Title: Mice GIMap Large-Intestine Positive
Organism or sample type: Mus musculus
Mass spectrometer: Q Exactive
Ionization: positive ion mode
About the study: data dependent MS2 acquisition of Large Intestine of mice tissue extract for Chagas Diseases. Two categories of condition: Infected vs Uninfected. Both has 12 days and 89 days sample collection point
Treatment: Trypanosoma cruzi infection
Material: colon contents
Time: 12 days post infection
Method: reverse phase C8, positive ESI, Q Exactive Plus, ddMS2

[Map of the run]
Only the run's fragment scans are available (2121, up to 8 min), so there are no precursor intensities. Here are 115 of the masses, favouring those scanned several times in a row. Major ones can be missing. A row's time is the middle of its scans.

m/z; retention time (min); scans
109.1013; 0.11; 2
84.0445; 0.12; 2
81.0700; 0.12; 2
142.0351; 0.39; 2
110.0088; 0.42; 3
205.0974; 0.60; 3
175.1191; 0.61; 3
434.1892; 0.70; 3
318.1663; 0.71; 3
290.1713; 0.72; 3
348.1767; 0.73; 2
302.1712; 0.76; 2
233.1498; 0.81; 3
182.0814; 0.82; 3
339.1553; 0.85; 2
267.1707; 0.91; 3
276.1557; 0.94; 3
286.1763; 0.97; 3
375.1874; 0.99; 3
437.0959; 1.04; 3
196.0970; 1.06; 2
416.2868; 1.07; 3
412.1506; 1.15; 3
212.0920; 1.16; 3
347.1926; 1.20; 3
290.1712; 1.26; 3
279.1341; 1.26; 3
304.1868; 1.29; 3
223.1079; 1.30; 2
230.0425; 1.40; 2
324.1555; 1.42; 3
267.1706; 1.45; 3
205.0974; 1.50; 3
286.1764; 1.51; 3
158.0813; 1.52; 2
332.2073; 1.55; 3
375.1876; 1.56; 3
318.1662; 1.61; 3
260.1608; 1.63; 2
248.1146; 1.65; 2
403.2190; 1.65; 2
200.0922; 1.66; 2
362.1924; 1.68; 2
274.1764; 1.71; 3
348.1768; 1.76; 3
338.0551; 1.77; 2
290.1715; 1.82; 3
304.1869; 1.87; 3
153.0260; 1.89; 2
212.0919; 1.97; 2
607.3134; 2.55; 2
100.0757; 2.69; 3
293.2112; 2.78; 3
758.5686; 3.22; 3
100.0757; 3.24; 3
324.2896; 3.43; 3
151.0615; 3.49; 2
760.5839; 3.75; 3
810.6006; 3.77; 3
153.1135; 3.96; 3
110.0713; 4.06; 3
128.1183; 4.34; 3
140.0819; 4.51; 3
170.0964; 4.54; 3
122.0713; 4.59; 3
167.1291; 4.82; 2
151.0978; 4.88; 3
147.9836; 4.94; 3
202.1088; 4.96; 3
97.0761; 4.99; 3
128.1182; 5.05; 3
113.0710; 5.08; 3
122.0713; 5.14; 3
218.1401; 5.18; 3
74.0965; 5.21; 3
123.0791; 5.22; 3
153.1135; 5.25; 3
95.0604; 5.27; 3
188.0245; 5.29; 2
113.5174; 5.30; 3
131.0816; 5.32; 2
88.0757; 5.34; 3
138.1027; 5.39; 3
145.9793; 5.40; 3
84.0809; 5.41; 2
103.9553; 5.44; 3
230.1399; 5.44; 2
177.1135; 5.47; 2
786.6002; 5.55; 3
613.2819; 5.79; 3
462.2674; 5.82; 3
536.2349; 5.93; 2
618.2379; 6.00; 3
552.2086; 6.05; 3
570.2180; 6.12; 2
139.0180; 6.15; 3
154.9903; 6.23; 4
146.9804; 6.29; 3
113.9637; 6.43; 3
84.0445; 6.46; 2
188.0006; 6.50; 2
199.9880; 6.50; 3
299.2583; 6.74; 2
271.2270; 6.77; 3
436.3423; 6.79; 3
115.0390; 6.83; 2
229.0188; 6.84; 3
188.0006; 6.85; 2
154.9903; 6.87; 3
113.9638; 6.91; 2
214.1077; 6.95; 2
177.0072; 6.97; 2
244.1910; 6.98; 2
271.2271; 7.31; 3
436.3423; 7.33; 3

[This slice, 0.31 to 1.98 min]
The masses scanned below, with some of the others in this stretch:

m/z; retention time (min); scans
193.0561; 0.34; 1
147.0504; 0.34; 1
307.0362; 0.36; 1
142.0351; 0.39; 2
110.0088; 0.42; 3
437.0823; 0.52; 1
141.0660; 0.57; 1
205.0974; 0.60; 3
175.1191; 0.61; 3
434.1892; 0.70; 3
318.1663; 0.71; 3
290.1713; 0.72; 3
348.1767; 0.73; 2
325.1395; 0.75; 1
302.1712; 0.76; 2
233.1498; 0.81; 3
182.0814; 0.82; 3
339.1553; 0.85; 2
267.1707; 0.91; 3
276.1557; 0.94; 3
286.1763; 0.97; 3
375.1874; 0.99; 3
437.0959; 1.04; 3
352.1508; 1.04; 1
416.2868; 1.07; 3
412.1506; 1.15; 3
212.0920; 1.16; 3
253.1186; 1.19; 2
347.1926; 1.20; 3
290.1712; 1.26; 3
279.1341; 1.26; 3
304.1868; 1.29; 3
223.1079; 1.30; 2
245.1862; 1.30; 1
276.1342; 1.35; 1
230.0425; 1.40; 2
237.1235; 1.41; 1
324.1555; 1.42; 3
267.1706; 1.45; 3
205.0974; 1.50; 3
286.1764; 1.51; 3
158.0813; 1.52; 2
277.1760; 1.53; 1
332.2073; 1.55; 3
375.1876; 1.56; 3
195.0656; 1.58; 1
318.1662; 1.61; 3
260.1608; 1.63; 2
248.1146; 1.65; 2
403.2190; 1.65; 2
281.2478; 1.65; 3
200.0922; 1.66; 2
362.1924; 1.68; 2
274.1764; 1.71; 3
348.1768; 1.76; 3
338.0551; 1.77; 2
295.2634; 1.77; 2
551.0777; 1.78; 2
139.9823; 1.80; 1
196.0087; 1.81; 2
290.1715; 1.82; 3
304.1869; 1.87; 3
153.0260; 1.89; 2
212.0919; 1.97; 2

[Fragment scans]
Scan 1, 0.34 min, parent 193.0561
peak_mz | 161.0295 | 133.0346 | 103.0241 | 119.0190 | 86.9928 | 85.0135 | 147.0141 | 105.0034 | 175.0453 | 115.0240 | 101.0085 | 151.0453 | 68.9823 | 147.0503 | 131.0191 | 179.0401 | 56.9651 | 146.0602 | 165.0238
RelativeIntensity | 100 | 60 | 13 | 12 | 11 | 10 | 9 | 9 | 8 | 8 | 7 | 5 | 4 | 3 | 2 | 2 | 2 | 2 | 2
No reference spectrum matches. No formula scored well. Mass differences fit CH4O to 161.0295, C2H4O2 to 133.0346.

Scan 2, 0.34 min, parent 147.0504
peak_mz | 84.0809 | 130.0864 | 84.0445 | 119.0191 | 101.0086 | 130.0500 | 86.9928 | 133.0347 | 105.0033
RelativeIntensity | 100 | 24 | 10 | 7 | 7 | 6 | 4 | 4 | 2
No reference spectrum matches. No formula scored well.

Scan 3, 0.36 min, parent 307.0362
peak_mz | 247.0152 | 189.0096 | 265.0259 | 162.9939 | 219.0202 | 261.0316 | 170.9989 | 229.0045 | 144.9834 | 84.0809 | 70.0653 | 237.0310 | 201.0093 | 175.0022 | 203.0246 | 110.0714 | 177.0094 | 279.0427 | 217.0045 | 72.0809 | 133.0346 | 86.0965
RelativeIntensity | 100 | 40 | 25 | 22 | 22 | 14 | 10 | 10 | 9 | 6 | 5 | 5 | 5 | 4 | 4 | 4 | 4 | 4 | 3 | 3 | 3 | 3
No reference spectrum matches. Formula candidates: C8H16KN2O6S+ 0.13. Mass differences fit C2H2O to 265.0259, CH2O2 to 261.0316, C2H4O2 to 247.0152. By mass alone: 84.0809 C5H10N+.

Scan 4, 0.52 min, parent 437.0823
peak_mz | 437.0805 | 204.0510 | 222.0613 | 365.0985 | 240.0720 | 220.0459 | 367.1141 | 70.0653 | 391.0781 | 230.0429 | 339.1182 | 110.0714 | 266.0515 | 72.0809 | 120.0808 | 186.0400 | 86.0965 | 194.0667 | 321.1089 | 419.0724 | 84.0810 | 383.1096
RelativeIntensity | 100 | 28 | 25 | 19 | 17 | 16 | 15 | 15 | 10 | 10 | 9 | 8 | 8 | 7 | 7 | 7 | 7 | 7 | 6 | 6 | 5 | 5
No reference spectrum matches. No formula scored well. Mass differences fit H2O to 419.0724, CH2O2 to 391.0781. By mass alone: 120.0808 C8H10N+, 110.0714 C5H8N3+, 86.0965 C5H12N+, 84.0810 C5H10N+, 72.0809 C4H10N+, 70.0653 C4H8N+. Often a marker: 120.0808 (phenylalanine immonium), 110.0714 (histidine immonium), 86.0965 (leucine or isoleucine immonium); isomers are possible.

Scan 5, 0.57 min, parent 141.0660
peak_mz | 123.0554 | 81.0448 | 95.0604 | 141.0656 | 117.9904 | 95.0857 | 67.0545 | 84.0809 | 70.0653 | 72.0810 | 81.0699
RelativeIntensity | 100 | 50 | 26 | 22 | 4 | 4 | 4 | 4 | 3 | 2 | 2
The ion is C6H9N2O2+. Estimated probability 1.00. Class: Azoles.
Fragment ions:
- m/z 141.0656 precursor
- m/z 123.0554 C6H7N2O+ (H2O lost)
- m/z 95.0604 C5H7N2+ (CH2O2 lost)
- m/z 81.0448 C4H5N2+ (C2H4O2 lost)

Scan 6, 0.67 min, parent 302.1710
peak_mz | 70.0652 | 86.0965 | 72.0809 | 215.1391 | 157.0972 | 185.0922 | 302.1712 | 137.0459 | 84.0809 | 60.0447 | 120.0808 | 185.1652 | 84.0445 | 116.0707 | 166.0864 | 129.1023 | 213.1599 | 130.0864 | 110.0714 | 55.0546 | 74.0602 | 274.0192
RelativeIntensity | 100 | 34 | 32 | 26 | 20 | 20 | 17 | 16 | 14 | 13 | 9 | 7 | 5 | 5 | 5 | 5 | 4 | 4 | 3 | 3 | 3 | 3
C13H24N3O5+; most likely C13H23N3O5 as [M+H]+. No structure assigned. Estimated probability 0.98. Class: Carboxylic acids and derivatives.
Fragment ions:
- m/z 302.1712 precursor
- m/z 215.1391 C10H19N2O3+ (C3H5NO2 lost)
- m/z 213.1599 C11H21N2O2+ (C2H3NO3 lost)
- m/z 185.1652 C10H21N2O+
- m/z 185.0922 C8H13N2O3+
- m/z 166.0864 C9H12NO2+
- m/z 157.0972 C7H13N2O2+
- m/z 129.1023 C6H13N2O+
- m/z 120.0808 C8H10N+
- m/z 116.0707 C5H10NO2+
- m/z 86.0965 C5H12N+
- m/z 84.0809 C5H10N+
- m/z 84.0445 C4H6NO+
- m/z 72.0809 C4H10N+
- m/z 70.0652 C4H8N+
- m/z 60.0447 C2H6NO+
Chance of each structure for C13H23N3O5 [M+H]+:
- 0.15 Ser-Pro-Val, CC(C)C(NC(=O)C1CCCN1C(=O)C(N)CO)C(=O)O
- 0.10 Ser-Val-Pro, CC(C)C(NC(=O)C(N)CO)C(=O)N1CCCC1C(=O)O
- 0.07 Pro-Ser-Val, CC(C)C(NC(=O)C(CO)NC(=O)C1CCCN1)C(=O)O
- 0.68 other

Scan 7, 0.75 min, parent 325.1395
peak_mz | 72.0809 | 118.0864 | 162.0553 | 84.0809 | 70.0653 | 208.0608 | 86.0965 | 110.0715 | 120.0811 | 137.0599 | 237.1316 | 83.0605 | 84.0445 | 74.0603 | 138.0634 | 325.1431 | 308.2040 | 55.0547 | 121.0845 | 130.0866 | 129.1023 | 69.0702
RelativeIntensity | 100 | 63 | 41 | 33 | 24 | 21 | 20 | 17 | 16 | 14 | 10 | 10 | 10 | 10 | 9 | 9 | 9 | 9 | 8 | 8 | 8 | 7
Tentative composition C15H21N2O6+. Estimated probability 0.53.
Fragment ions:
- m/z 325.1431 precursor
- m/z 208.0608 C10H10NO4+
- m/z 162.0553 C9H8NO2+
- m/z 137.0599 C8H9O2+
- m/z 130.0866 C6H12NO2+
- m/z 129.1023 C6H13N2O+
- m/z 120.0811 C8H10N+
- m/z 118.0864 C5H12NO2+
- m/z 86.0965 C5H12N+
- m/z 84.0809 C5H10N+
- m/z 84.0445 C4H6NO+
- m/z 83.0605 C4H7N2+
- m/z 74.0603 C3H8NO+
- m/z 72.0809 C4H10N+
- m/z 70.0653 C4H8N+
- m/z 69.0702 C5H9+
- m/z 55.0547 C4H7+

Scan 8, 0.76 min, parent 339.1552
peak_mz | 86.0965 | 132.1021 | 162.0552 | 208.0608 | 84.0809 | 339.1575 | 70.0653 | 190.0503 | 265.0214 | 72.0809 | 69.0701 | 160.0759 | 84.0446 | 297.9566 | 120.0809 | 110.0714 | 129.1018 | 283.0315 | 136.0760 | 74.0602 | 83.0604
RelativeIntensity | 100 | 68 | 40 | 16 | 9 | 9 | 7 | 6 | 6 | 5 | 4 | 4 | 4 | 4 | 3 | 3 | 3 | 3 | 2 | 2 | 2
Tentative composition C16H23N2O6+. Estimated probability 0.69. Class: Carboxylic acids and derivatives.
Fragment ions:
- m/z 339.1575 precursor
- m/z 208.0608 C10H10NO4+
- m/z 190.0503 C10H8NO3+
- m/z 162.0552 C9H8NO2+
- m/z 160.0759 C10H10NO+
- m/z 132.1021 C6H14NO2+
- m/z 86.0965 C5H12N+
- m/z 84.0809 C5H10N+
- m/z 84.0446 C4H6NO+
- m/z 72.0809 C4H10N+
- m/z 70.0653 C4H8N+
- m/z 69.0701 C5H9+

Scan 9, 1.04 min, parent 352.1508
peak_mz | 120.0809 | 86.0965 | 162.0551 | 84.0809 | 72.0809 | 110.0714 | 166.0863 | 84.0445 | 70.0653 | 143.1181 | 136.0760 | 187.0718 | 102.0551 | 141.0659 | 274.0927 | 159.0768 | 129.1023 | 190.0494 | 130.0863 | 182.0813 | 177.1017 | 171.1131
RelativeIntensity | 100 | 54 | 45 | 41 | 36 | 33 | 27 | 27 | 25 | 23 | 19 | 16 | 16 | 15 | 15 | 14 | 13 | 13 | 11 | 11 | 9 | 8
C16H22N3O6+; most likely C16H21N3O6 as [M+H]+. No structure assigned. Estimated probability 0.96. Class: Carboxylic acids and derivatives.
Fragment ions:
- m/z 190.0494 C10H8NO3+
- m/z 187.0718 C7H11N2O4+
- m/z 182.0813 C9H12NO3+
- m/z 177.1017 C10H13N2O+
- m/z 171.1131 C8H15N2O2+
- m/z 166.0863 C9H12NO2+
- m/z 162.0551 C9H8NO2+
- m/z 159.0768 C6H11N2O3+
- m/z 143.1181 C7H15N2O+
- m/z 141.0659 C6H9N2O2+
- m/z 136.0760 C8H10NO+
- m/z 130.0863 C6H12NO2+
- m/z 129.1023 C6H13N2O+
- m/z 120.0809 C8H10N+
- m/z 110.0714 C5H8N3+
- m/z 102.0551 C4H8NO2+
- m/z 86.0965 C5H12N+
- m/z 84.0809 C5H10N+
- m/z 84.0445 C4H6NO+
- m/z 72.0809 C4H10N+
- m/z 70.0653 C4H8N+

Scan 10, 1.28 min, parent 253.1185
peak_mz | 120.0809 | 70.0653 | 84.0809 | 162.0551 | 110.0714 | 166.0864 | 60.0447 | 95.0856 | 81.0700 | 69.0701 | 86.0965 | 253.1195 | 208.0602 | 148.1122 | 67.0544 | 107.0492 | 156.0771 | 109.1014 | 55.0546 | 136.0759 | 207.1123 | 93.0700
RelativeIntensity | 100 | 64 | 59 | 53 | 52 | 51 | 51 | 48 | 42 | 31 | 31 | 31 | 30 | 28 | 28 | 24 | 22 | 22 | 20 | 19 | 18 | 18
C12H17N2O4+; most likely C12H16N2O4 as [M+H]+. No structure assigned. Estimated probability 0.74.
Fragment ions:
- m/z 253.1195 precursor
- m/z 208.0602 C10H10NO4+ (C2H7N lost)
- m/z 207.1123 C11H15N2O2+ (CH2O2 lost)
- m/z 166.0864 C9H12NO2+ (C3H5NO2 lost)
- m/z 162.0551 C9H8NO2+ (C3H9NO2 lost)
- m/z 148.1122 C10H14N+
- m/z 136.0759 C8H10NO+
- m/z 120.0809 C8H10N+
- m/z 109.1014 C8H13+
- m/z 107.0492 C7H7O+
- m/z 95.0856 C7H11+
- m/z 93.0700 C7H9+
- m/z 86.0965 C5H12N+
- m/z 84.0809 C5H10N+
- m/z 81.0700 C6H9+
- m/z 70.0653 C4H8N+
- m/z 69.0701 C5H9+
- m/z 67.0544 C5H7+
- m/z 60.0447 C2H6NO+
- m/z 55.0546 C4H7+

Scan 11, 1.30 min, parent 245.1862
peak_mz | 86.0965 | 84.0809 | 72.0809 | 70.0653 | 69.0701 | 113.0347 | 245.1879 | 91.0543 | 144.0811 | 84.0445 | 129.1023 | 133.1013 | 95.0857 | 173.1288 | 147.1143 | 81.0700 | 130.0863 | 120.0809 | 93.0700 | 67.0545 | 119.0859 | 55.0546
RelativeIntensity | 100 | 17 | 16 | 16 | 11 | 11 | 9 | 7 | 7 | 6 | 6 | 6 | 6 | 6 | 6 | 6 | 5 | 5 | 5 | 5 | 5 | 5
[M+H]+ of C12H24N2O3; probably H-Leu-Ile-OH, CCC(C)C(NC(=O)C(N)CC(C)C)C(=O)O or a near isomer. Estimated probability 0.71. Class: Carboxylic acids and derivatives.
Fragment ions:
- m/z 245.1879 precursor
- m/z 173.1288 C8H17N2O2+ (C4H8O lost)
- m/z 133.1013 C10H13+
- m/z 130.0863 C6H12NO2+
- m/z 129.1023 C6H13N2O+
- m/z 120.0809 C8H10N+
- m/z 119.0859 C9H11+
- m/z 113.0347 C4H5N2O2+
- m/z 95.0857 C7H11+
- m/z 93.0700 C7H9+
- m/z 91.0543 C7H7+
- m/z 86.0965 C5H12N+
- m/z 84.0809 C5H10N+
- m/z 84.0445 C4H6NO+
- m/z 81.0700 C6H9+
- m/z 72.0809 C4H10N+
- m/z 70.0653 C4H8N+
- m/z 69.0701 C5H9+
- m/z 67.0545 C5H7+
- m/z 55.0546 C4H7+
Chance of each structure for C12H24N2O3 [M+H]+:
- 0.05 H-Leu-Ile-OH, CCC(C)C(NC(=O)C(N)CC(C)C)C(=O)O
- 0.05 Leucylleucine, CC(C)CC(N)C(=O)NC(CC(C)C)C(=O)O
- 0.05 H-Ile-Leu-OH, CCC(C)C(N)C(=O)NC(CC(C)C)C(=O)O
- 0.04 Isoleucylisoleucine, CCC(C)C(N)C(=O)NC(C(=O)O)C(C)CC
- 0.81 other

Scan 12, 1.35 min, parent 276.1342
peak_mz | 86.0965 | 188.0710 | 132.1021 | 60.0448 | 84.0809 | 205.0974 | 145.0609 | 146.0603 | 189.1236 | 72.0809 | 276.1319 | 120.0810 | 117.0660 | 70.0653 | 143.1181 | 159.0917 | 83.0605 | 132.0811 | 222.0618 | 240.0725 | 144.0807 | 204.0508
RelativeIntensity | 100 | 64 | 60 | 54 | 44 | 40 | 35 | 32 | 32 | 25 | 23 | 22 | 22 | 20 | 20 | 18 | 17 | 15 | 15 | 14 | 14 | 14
Tentative composition C14H18N3O3+. Another ion of the same compound would help confirm this. Estimated probability 0.67.
Fragment ions:
- m/z 276.1319 precursor
- m/z 205.0974 C11H13N2O2+ (C3H5NO lost)
- m/z 188.0710 C11H10NO2+ (C3H8N2O lost)
- m/z 159.0917 C10H11N2+
- m/z 146.0603 C9H8NO+
- m/z 145.0609 C5H9N2O3+
- m/z 144.0807 C10H10N+
- m/z 132.1021 C6H14NO2+
- m/z 132.0811 C9H10N+
- m/z 120.0810 C8H10N+
- m/z 117.0660 C4H9N2O2+
- m/z 86.0965 C5H12N+
- m/z 84.0809 C5H10N+
- m/z 83.0605 C4H7N2+
- m/z 72.0809 C4H10N+
- m/z 70.0653 C4H8N+
- m/z 60.0448 C2H6NO+

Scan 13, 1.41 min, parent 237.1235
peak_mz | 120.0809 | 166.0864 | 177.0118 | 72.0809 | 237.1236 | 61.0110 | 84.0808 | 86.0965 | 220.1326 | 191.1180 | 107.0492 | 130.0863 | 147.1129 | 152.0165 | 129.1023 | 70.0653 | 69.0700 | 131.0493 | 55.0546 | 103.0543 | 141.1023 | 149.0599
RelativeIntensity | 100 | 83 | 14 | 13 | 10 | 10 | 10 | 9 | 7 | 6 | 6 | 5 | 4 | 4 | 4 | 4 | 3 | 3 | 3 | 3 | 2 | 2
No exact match. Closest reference: Glycyl-L-phenylalanine, NCC(=O)NC(Cc1ccccc1)C(=O)O ([M+H]+ 223.1077), shifted by +14.0157 (+CH2). Formula C12H16N2O3, [M+H]+. Treat the relationship as a lead only.
Fragment ions:
- m/z 237.1236 precursor
- m/z 191.1180 C11H15N2O+ (CH2O2 lost)
- m/z 166.0864 C9H12NO2+ (C3H5NO lost)
- m/z 149.0599 C9H9O2+ (C3H8N2O lost)
- m/z 131.0493 C9H7O+
- m/z 129.1023 C6H13N2O+
- m/z 120.0809 C8H10N+
- m/z 107.0492 C7H7O+
- m/z 103.0543 C8H7+
- m/z 86.0965 C5H12N+
- m/z 84.0808 C5H10N+
- m/z 72.0809 C4H10N+
- m/z 70.0653 C4H8N+
- m/z 69.0700 C5H9+
- m/z 55.0546 C4H7+

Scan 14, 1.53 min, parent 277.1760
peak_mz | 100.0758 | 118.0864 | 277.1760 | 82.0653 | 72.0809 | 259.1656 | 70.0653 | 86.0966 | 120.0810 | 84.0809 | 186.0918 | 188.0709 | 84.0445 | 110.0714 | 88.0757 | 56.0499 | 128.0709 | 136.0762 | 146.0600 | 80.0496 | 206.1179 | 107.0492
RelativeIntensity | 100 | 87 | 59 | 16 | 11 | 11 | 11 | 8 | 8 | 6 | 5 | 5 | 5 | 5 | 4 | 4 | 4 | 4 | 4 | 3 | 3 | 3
C12H25N2O5+; most likely C12H24N2O5 as [M+H]+. No structure assigned. Estimated probability 0.96. Class: Carboxylic acids and derivatives.
Fragment ions:
- m/z 277.1760 precursor
- m/z 259.1656 C12H23N2O4+ (H2O lost)
- m/z 120.0810 C8H10N+
- m/z 118.0864 C5H12NO2+
- m/z 100.0758 C5H10NO+
- m/z 88.0757 C4H10NO+
- m/z 86.0966 C5H12N+
- m/z 84.0809 C5H10N+
- m/z 84.0445 C4H6NO+
- m/z 82.0653 C5H8N+
- m/z 72.0809 C4H10N+
- m/z 70.0653 C4H8N+
- m/z 56.0499 C3H6N+

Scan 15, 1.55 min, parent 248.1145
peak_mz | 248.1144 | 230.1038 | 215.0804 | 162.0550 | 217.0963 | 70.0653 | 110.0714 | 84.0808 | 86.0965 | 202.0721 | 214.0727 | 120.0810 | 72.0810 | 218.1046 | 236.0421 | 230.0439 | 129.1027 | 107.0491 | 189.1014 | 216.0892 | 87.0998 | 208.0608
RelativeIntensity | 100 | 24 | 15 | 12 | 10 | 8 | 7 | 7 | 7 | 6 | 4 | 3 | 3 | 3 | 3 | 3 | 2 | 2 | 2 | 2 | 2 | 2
Tentative composition C11H14N5O2+. Estimated probability 0.55.
Fragment ions:
- m/z 248.1144 precursor
- m/z 230.1038 C11H12N5O+ (H2O lost)
- m/z 218.1046 C10H12N5O+ (CH2O lost)
- m/z 217.0963 C10H11N5O+•
- m/z 215.0804 C10H9N5O+•
- m/z 214.0727 C10H8N5O+
- m/z 202.0721 C9H8N5O+ (C2H6O lost)
- m/z 162.0550 C9H8NO2+ (C2H6N4 lost)
- m/z 120.0810 C8H10N+
- m/z 110.0714 C5H8N3+
- m/z 107.0491 C7H7O+
- m/z 84.0808 C5H10N+
- m/z 72.0810 C4H10N+
- m/z 70.0653 C4H8N+

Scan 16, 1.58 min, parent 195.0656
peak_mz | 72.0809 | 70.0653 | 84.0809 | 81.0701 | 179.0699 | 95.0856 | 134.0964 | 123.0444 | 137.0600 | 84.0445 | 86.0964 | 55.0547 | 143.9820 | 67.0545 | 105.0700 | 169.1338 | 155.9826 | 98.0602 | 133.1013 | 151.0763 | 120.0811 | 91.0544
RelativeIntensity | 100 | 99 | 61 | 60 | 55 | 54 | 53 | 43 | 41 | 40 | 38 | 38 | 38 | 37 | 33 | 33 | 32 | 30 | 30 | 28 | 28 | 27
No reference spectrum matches. No formula scored well. Mass differences fit CO2 to 151.0763. By mass alone: 137.0600 C8H9O2+, 123.0444 C7H7O2+, 105.0700 C8H9+, 91.0544 C7H7+, 84.0445 C4H6NO+, 81.0701 C6H9+, 67.0545 C5H7+, 55.0547 C4H7+. Often a marker: 91.0544 (benzyl or tropylium), 84.0445 (glutamate or glutamine fragment); isomers are possible.

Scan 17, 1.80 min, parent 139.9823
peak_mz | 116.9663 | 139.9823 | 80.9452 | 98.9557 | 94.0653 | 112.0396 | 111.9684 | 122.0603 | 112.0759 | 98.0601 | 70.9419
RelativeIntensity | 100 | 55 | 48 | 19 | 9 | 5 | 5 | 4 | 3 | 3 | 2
Reads as inorganic or metal-containing ion. Estimated probability 0.80.

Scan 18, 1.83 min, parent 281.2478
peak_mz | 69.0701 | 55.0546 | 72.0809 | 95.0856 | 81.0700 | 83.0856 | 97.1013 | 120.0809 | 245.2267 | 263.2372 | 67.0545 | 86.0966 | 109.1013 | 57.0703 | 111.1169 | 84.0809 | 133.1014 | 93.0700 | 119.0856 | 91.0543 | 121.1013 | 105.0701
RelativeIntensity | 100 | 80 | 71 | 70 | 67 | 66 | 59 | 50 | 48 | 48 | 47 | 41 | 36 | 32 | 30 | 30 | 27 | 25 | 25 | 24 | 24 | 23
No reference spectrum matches. No formula scored well. Mass differences fit H2O to 263.2372, 2 H2O to 245.2267. By mass alone: 121.1013 C9H13+, 111.1169 C8H15+, 109.1013 C8H13+, 97.1013 C7H13+, 95.0856 C7H11+, 93.0700 C7H9+, 83.0856 C6H11+, 81.0700 C6H9+, 72.0809 C4H10N+, 69.0701 C5H9+, 67.0545 C5H7+, 57.0703 C4H9+, 55.0546 C4H7+.

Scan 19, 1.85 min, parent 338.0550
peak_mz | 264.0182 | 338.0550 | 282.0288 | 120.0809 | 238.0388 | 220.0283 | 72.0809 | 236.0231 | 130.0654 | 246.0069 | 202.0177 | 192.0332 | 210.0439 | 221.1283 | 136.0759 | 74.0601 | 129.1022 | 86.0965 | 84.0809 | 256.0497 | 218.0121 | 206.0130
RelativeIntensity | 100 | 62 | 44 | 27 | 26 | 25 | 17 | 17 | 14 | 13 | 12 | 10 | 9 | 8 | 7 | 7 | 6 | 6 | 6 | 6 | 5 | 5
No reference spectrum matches. No formula scored well. By mass alone: 136.0759 C8H10NO+, 130.0654 C9H8N+, 129.1022 C6H13N2O+, 120.0809 C8H10N+, 86.0965 C5H12N+, 84.0809 C5H10N+, 74.0601 C3H8NO+, 72.0809 C4H10N+. Often a marker: 120.0809 (phenylalanine immonium); isomers are possible.

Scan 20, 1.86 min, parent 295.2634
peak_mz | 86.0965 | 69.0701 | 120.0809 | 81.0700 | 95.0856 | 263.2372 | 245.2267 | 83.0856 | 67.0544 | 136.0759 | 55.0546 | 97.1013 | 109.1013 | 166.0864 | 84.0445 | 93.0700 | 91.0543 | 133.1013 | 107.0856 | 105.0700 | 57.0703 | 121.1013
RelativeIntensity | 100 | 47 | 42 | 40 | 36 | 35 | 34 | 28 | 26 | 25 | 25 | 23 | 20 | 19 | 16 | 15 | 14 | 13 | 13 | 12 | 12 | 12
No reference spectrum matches. No formula scored well. Mass differences fit CH4O to 263.2372. By mass alone: 121.1013 C9H13+, 109.1013 C8H13+, 107.0856 C8H11+, 97.1013 C7H13+, 95.0856 C7H11+, 93.0700 C7H9+, 91.0543 C7H7+, 86.0965 C5H12N+, 84.0445 C4H6NO+, 83.0856 C6H11+, 81.0700 C6H9+, 69.0701 C5H9+, 67.0544 C5H7+, 57.0703 C4H9+, 55.0546 C4H7+. Often a marker: 86.0965 (leucine or isoleucine immonium), 84.0445 (glutamate or glutamine fragment); isomers are possible.

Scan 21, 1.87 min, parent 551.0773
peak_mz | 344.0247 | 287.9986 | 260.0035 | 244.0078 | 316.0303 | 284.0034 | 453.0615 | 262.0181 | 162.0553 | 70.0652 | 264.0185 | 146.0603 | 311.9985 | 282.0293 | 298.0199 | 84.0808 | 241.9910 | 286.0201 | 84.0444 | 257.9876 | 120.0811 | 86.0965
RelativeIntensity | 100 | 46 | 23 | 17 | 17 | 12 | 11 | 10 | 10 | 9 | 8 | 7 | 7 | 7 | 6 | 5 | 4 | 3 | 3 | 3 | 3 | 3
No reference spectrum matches. No formula scored well. By mass alone: 84.0808 C5H10N+, 70.0652 C4H8N+.

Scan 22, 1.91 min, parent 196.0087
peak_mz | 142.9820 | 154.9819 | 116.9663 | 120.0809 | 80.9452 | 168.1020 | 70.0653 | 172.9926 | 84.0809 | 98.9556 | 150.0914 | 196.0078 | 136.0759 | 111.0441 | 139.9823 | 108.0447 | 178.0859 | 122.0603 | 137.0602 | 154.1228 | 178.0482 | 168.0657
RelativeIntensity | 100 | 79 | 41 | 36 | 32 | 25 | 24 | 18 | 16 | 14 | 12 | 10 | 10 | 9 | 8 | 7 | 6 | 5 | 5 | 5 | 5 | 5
Reads as metal adduct ion. Estimated probability 0.66.

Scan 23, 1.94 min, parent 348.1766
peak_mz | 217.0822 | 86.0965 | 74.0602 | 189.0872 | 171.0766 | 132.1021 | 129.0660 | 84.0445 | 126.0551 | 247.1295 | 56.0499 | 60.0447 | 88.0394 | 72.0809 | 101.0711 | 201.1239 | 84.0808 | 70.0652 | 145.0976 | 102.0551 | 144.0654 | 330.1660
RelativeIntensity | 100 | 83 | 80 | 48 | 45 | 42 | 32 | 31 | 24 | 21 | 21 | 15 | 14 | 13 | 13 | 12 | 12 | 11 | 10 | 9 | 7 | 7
[M+H]+ of C14H25N3O7; a weak lead is Thr-Asp-Ile, CCC(C)C(NC(=O)C(CC(=O)O)NC(=O)C(N)C(C)O)C(=O)O or something close to it. Estimated probability 0.52. Class: Polypeptides.
Fragment ions:
- m/z 330.1660 C14H24N3O6+ (H2O lost)
- m/z 247.1295 C10H19N2O5+
- m/z 217.0822 C8H13N2O5+
- m/z 201.1239 C9H17N2O3+
- m/z 189.0872 C7H13N2O4+
- m/z 171.0766 C7H11N2O3+
- m/z 145.0976 C6H13N2O2+
- m/z 144.0654 C6H10NO3+
- m/z 132.1021 C6H14NO2+
- m/z 129.0660 C5H9N2O2+
- m/z 126.0551 C6H8NO2+
- m/z 102.0551 C4H8NO2+
- m/z 101.0711 C4H9N2O+
- m/z 88.0394 C3H6NO2+
- m/z 86.0965 C5H12N+
- m/z 84.0808 C5H10N+
- m/z 84.0445 C4H6NO+
- m/z 74.0602 C3H8NO+
- m/z 72.0809 C4H10N+
- m/z 70.0652 C4H8N+
- m/z 60.0447 C2H6NO+
- m/z 56.0499 C3H6N+
Chance of each structure for C14H25N3O7 [M+H]+:
- 0.29 Thr-Asp-Ile, CCC(C)C(NC(=O)C(CC(=O)O)NC(=O)C(N)C(C)O)C(=O)O
- 0.10 Thr-Asp-Leu, CC(C)CC(NC(=O)C(CC(=O)O)NC(=O)C(N)C(C)O)C(=O)O
- 0.61 other

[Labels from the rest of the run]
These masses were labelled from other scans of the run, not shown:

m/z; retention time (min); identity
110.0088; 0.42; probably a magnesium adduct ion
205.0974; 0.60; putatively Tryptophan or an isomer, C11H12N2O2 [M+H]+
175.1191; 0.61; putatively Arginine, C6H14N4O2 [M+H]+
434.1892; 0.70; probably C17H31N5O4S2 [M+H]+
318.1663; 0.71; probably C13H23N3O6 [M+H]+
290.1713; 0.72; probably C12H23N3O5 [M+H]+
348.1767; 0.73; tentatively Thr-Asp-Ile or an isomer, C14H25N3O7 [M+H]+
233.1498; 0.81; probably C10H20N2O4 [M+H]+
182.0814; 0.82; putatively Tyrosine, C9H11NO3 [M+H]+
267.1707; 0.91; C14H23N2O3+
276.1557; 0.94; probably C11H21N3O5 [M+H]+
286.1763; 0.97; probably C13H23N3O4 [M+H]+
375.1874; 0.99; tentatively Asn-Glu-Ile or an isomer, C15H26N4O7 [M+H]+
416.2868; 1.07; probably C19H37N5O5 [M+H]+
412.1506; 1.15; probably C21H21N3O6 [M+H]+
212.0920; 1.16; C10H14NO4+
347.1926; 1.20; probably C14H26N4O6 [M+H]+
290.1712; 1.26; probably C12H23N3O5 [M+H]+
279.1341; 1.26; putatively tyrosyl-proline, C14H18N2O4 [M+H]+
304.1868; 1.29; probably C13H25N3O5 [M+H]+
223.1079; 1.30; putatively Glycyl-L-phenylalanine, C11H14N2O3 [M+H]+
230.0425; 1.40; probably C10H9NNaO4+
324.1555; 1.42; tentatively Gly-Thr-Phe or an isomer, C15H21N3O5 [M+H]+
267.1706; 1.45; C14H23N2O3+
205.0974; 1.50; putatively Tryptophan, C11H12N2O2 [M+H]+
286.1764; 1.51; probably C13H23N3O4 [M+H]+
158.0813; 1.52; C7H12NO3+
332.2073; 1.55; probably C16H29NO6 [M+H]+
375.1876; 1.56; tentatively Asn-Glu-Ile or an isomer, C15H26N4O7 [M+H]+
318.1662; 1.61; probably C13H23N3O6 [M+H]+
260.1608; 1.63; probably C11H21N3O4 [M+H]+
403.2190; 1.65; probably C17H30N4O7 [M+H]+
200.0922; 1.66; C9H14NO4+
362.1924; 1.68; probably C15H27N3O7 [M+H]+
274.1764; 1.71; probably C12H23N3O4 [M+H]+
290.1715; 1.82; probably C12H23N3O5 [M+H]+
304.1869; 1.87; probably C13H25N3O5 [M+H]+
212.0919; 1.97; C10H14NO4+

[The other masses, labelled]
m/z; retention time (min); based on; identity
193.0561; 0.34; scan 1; unlabelled
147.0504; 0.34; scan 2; unlabelled
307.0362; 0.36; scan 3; unlabelled
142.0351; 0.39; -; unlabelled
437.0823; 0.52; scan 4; unlabelled
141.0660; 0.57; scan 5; C6H9N2O2+
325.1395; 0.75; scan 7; tentatively C15H21N2O6+
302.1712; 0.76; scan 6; probably C13H23N3O5 [M+H]+
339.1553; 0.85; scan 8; tentatively C16H23N2O6+
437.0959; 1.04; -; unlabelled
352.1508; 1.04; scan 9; probably C16H21N3O6 [M+H]+
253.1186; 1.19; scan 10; probably C12H16N2O4 [M+H]+
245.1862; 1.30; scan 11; likely H-Leu-Ile-OH or an isomer, C12H24N2O3 [M+H]+
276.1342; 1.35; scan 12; tentatively C14H18N3O3+
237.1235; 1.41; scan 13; probably C12H16N2O3 [M+H]+
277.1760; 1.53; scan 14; probably C12H24N2O5 [M+H]+
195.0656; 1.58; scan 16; unlabelled
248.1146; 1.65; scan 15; tentatively C11H14N5O2+
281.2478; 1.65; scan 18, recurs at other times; unlabelled (perhaps background, or a peak's tail)
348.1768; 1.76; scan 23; tentatively Thr-Asp-Ile or an isomer, C14H25N3O7 [M+H]+
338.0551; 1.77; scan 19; unlabelled
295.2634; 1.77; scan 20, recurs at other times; unlabelled (perhaps background, or a peak's tail)
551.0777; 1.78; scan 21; unlabelled
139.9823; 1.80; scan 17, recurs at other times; probably an inorganic or metal-containing ion (perhaps background, or a peak's tail)
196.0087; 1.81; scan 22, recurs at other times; probably a metal adduct ion (perhaps background, or a peak's tail)
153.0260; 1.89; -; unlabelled